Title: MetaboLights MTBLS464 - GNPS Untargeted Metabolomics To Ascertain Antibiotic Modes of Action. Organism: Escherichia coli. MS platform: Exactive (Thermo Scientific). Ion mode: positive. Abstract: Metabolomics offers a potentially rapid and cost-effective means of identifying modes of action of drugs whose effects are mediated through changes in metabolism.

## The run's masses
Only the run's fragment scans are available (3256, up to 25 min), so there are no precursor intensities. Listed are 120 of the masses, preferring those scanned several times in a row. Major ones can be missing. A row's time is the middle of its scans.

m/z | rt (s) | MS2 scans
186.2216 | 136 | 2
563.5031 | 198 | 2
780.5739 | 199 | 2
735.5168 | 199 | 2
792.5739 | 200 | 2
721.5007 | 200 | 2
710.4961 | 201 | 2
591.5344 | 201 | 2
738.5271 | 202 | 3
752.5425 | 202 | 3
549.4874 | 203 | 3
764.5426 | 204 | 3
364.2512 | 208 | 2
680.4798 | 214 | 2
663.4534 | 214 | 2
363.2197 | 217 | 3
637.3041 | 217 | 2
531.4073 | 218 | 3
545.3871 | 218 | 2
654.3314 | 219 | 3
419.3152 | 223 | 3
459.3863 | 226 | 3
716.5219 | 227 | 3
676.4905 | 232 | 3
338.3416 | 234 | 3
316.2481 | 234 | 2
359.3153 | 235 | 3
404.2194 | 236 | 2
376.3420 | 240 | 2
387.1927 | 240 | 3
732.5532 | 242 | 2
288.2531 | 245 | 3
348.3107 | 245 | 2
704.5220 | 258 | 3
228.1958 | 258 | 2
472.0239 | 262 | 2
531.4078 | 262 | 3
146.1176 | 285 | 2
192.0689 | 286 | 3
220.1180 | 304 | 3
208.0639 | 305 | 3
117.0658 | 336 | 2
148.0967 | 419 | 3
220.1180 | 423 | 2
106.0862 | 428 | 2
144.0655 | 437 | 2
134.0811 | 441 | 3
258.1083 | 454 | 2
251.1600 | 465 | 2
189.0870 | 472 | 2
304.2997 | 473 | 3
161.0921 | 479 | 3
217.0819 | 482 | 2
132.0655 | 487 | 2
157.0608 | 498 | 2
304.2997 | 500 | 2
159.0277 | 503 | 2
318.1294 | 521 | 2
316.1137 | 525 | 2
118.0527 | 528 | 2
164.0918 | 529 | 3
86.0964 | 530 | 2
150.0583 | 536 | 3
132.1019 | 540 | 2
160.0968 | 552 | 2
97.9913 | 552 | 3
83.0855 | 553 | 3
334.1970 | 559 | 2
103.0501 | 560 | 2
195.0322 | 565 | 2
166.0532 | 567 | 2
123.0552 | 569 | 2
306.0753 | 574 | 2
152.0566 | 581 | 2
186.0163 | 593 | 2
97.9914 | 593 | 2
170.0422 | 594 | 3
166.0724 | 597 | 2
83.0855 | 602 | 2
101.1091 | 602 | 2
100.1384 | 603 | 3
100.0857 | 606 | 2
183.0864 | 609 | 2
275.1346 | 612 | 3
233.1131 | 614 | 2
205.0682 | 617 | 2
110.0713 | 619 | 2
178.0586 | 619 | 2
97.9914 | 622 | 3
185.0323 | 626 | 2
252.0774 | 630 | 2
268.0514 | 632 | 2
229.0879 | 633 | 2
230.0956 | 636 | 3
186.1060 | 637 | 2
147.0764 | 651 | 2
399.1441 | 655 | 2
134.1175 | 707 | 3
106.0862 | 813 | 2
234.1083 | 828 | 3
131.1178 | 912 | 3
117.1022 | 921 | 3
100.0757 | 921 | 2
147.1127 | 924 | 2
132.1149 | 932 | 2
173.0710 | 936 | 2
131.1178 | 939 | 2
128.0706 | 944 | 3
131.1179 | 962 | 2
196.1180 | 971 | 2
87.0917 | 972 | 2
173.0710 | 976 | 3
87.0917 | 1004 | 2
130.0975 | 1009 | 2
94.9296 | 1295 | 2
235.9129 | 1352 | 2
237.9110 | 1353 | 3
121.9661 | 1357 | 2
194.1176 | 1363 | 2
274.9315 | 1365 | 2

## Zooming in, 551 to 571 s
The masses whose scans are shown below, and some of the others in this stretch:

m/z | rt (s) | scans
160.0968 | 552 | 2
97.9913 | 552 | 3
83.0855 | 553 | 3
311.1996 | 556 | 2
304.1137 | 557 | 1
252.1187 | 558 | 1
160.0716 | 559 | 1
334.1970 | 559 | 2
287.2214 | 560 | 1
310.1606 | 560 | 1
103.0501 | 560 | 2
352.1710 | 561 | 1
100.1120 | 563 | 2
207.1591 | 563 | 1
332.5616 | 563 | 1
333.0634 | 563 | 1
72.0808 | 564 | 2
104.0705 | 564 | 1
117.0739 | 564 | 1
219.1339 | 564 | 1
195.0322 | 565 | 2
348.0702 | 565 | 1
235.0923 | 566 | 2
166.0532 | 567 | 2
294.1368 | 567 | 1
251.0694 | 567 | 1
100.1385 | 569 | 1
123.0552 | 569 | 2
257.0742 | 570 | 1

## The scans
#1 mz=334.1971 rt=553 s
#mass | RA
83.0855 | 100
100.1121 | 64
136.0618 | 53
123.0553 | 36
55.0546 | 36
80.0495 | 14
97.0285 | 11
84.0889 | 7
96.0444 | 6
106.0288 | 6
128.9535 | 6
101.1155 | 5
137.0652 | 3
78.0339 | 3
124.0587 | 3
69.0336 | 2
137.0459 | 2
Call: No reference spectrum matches. No confident formula. By mass alone: 136.0618 C5H6N5+, 123.0553 C6H7N2O+, 100.1121 C6H14N+, 97.0285 C5H5O2+, 96.0444 C5H6NO+, 83.0855 C6H11+, 80.0495 C5H6N+, 55.0546 C4H7+. Commonly read as 136.0618 (protonated adenine), though other structures fit.

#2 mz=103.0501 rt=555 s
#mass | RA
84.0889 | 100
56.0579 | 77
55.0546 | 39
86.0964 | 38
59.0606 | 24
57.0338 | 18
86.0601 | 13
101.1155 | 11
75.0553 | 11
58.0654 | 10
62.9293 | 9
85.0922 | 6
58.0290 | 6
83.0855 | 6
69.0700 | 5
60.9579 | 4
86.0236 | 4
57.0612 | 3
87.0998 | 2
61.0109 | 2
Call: Ion C3H7N2O2+, likely [M+H]+ of C3H6N2O2; structure open. Some main peaks are unassigned, so the spectrum may be mixed.

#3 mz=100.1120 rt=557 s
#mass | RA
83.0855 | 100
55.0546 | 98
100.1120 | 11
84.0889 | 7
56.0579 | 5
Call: Ion formula C6H14N+; adduct and structure open. Likely class: Organonitrogen compounds.
Fragment ions:
55.0546 = C4H7+
83.0855 = C6H11+
100.1120 = C6H14N+ precursor

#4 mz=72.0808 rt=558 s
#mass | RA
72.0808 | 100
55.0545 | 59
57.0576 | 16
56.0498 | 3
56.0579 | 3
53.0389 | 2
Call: Ion formula C4H10N+; adduct and structure open.
Fragment ions:
55.0545 = C4H7+
56.0498 = C3H6N+
72.0808 = C4H10N+ precursor

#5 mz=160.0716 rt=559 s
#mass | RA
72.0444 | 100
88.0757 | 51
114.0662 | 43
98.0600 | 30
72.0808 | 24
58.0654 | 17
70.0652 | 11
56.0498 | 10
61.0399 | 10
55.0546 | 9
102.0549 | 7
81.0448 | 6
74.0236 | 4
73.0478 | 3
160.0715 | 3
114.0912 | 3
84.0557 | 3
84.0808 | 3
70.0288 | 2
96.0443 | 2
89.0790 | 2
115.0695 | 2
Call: Ion C5H10N3O3+, likely [M+H]+ of C5H9N3O3; structure open.
Fragment ions:
55.0546 = C4H7+
56.0498 = C3H6N+
58.0654 = C3H8N+
70.0652 = C4H8N+
72.0444 = C3H6NO+
72.0808 = C4H10N+
81.0448 = C4H5N2+
88.0757 = C4H10NO+
102.0549 = C4H8NO2+
114.0662 = C4H8N3O+
160.0715 = C5H10N3O3+ precursor
Chance of each structure for C5H9N3O3 [M+H]+:
3-imino-1,2,4-oxadiazepane-5-carboxylic acid, N=C1NOCCC(C(=O)O)N1 (0.24)
N=C(N)NCCC(=O)C(=O)O (in silico) (0.03)
something else (0.73)

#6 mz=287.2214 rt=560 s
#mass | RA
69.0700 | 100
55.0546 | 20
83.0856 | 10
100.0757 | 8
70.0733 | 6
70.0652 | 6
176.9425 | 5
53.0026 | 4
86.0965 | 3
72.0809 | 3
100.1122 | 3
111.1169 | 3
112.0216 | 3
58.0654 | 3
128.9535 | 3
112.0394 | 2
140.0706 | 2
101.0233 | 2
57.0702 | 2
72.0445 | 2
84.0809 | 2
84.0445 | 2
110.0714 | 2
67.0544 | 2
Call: Tentatively 2,2,4-Trimethyl-1,3-pentadienol diisobutyrate, CC(C)C(=O)OCC(C)(C)C(OC(=O)C(C)C)C(C)C (C16H30O4, [M+H]+). Likely class: Carboxylic acids and derivatives.
Fragment ions:
55.0546 = C4H7+
69.0700 = C5H9+
83.0856 = C6H11+
Chance of each structure for C16H30O4 [M+H]+:
2,2,4-Trimethyl-1,3-pentadienol diisobutyrate, CC(C)C(=O)OCC(C)(C)C(OC(=O)C(C)C)C(C)C (0.63)
2,4,4-trimethylpentane-1,3-diyl bis(2-methylpropanoate), CC(C)C(=O)OCC(C)C(OC(=O)C(C)C)C(C)(C)C (0.04)
something else (0.33)

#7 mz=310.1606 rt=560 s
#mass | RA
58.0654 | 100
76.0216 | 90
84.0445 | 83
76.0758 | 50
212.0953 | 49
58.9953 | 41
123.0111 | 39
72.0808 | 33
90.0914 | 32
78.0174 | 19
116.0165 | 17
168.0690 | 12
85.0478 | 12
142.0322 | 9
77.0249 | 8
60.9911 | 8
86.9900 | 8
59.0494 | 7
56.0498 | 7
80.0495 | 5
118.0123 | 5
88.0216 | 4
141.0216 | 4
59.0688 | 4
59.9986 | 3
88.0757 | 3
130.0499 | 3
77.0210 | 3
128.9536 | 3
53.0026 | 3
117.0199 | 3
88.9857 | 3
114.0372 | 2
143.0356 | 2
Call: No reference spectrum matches. No confident formula. By mass alone: 90.0914 C4H12NO+, 84.0445 C4H6NO+, 80.0495 C5H6N+, 76.0758 C3H10NO+, 72.0808 C4H10N+, 59.0494 C3H7O+, 58.0654 C3H8N+, 56.0498 C3H6N+. Commonly read as 84.0445 (glutamate or glutamine fragment), though other structures fit.

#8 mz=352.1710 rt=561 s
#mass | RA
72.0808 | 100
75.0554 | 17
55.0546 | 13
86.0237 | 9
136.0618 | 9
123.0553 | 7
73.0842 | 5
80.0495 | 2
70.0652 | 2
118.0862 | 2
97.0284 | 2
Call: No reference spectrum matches. Tentative formulas, best first: C13H26N3O8+ 0.45. By mass alone: 136.0618 C5H6N5+, 123.0553 C6H7N2O+, 86.0237 C3H4NO2+, 75.0554 C2H7N2O+, 72.0808 C4H10N+, 55.0546 C4H7+.

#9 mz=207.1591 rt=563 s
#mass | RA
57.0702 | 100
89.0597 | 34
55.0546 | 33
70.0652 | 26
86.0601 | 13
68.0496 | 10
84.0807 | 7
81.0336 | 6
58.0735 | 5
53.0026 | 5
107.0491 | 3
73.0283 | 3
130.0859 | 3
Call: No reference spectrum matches. No confident formula. By mass alone: 89.0597 C4H9O2+, 84.0807 C5H10N+, 70.0652 C4H8N+, 68.0496 C4H6N+, 57.0702 C4H9+. Commonly read as 89.0597 (polyethylene glycol unit), 70.0652 (proline immonium), though other structures fit.

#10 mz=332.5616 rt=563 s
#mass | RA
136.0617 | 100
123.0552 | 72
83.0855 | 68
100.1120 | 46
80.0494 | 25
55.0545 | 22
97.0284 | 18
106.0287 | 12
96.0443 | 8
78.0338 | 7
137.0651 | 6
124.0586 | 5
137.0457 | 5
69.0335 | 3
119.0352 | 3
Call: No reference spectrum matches. No confident formula. By mass alone: 123.0552 C6H7N2O+, 100.1120 C6H14N+, 97.0284 C5H5O2+, 96.0443 C5H6NO+, 83.0855 C6H11+, 80.0494 C5H6N+, 78.0338 C5H4N+, 55.0545 C4H7+.

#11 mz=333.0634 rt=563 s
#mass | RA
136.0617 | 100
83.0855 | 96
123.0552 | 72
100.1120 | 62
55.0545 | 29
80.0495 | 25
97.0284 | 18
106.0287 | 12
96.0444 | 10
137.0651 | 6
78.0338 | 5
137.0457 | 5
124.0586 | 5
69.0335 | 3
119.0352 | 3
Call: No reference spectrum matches. No confident formula. By mass alone: 137.0457 C5H5N4O+, 123.0552 C6H7N2O+, 100.1120 C6H14N+, 97.0284 C5H5O2+, 96.0444 C5H6NO+, 83.0855 C6H11+, 80.0495 C5H6N+, 78.0338 C5H4N+, 55.0545 C4H7+.

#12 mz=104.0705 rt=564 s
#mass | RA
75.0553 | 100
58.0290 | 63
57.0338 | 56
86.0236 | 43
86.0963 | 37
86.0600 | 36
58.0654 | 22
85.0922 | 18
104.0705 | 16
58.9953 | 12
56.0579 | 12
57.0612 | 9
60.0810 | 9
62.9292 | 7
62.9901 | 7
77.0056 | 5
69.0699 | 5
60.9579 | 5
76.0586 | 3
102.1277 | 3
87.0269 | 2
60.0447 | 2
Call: Ion C4H10NO2+, likely [M+H]+ of C4H9NO2; structure open. Some main peaks are unassigned, so the spectrum may be mixed.

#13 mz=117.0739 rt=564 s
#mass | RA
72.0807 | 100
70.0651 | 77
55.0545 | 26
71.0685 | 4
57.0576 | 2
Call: Ion formula C5H10NO2+; adduct and structure open. The selected precursor is its M+1 isotope peak.

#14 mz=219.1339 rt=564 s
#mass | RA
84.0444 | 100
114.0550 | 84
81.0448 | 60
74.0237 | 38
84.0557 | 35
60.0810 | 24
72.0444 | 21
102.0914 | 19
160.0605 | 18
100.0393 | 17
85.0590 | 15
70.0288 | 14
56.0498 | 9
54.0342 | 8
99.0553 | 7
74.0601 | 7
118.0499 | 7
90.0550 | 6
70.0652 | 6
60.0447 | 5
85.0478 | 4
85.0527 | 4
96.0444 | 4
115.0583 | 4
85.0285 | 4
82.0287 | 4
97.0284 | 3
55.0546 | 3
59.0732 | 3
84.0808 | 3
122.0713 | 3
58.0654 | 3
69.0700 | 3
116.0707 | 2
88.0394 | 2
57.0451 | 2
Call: Ion formula C9H19N2O4+; adduct and structure open.
Fragment ions:
54.0342 = C3H4N+
56.0498 = C3H6N+
60.0447 = C2H6NO+
60.0810 = C3H10N+
70.0288 = C3H4NO+
70.0652 = C4H8N+
72.0444 = C3H6NO+
74.0237 = C2H4NO2+
74.0601 = C3H8NO+
81.0448 = C4H5N2+
84.0444 = C4H6NO+
90.0550 = C3H8NO2+
96.0444 = C5H6NO+
99.0553 = C4H7N2O+
100.0393 = C4H6NO2+
102.0914 = C5H12NO+
114.0550 = C5H8NO2+
118.0499 = C4H8NO3+
160.0605 = C6H10NO4+

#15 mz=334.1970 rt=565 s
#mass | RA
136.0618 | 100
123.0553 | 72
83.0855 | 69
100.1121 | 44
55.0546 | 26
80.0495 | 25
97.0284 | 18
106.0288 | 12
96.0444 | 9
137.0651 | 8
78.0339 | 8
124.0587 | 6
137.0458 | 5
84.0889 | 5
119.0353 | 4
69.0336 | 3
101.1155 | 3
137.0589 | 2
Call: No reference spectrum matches. No confident formula. By mass alone: 136.0618 C5H6N5+, 123.0553 C6H7N2O+, 100.1121 C6H14N+, 97.0284 C5H5O2+, 96.0444 C5H6NO+, 83.0855 C6H11+, 80.0495 C5H6N+, 78.0339 C5H4N+, 55.0546 C4H7+. Commonly read as 136.0618 (protonated adenine), though other structures fit.

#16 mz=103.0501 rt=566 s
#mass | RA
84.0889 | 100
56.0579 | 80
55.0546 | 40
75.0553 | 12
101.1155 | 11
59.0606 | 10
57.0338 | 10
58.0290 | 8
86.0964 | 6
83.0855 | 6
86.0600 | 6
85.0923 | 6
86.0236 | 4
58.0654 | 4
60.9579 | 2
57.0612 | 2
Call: Ion C3H7N2O2+, likely [M+H]+ of C3H6N2O2; structure open. Some main peaks are unassigned, so the spectrum may be mixed.

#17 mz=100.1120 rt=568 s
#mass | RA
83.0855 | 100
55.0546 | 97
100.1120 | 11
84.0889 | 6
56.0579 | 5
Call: Ion formula C6H14N+; adduct and structure open. Likely class: Organonitrogen compounds.
Fragment ions:
55.0546 = C4H7+
83.0855 = C6H11+
100.1120 = C6H14N+ precursor

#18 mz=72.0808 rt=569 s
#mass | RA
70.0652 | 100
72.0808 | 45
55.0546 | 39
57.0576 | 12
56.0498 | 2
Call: Ion formula C4H10N+; adduct and structure open.

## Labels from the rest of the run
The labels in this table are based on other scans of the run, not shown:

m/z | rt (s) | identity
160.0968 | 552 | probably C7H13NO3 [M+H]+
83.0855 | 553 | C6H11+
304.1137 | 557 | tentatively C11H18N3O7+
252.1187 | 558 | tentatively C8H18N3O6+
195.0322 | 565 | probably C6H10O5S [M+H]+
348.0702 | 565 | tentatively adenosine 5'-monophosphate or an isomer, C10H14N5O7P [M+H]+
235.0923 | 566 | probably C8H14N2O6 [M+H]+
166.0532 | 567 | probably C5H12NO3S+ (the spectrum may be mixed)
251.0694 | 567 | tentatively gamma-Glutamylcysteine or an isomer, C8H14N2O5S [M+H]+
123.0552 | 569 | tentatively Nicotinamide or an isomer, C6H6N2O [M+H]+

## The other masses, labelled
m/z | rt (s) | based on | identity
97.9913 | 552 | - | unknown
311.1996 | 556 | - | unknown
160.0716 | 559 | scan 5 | probably C5H9N3O3 [M+H]+
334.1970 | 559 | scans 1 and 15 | unknown
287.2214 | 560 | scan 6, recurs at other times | tentatively 2,2,4-Trimethyl-1,3-pentadienol diisobutyrate, C16H30O4 [M+H]+, usually a lab contaminant (perhaps background, or a peak's tail)
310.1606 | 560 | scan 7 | unknown
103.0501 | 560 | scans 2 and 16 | probably C3H6N2O2 [M+H]+ (the spectrum may be mixed)
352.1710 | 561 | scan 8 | unknown
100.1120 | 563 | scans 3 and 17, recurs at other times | C6H14N+ (perhaps background, or a peak's tail)
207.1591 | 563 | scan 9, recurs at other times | unknown (perhaps background, or a peak's tail)
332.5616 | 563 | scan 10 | unknown
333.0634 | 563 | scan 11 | unknown
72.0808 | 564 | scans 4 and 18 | C4H10N+
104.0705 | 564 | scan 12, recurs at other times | probably C4H9NO2 [M+H]+ (the spectrum may be mixed) (perhaps background, or a peak's tail)
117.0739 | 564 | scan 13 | perhaps an isotope peak of C5H10NO2+
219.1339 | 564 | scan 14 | C9H19N2O4+
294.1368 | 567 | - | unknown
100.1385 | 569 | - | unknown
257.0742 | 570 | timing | probably [M+Na]+ of the molecule that gives 235.0923 (C8H14N2O6)

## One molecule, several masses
- At 566 s, 2 masses probably come from one molecule, C8H14N2O6: 235.0923 [M+H]+ and 257.0742 [M+Na]+.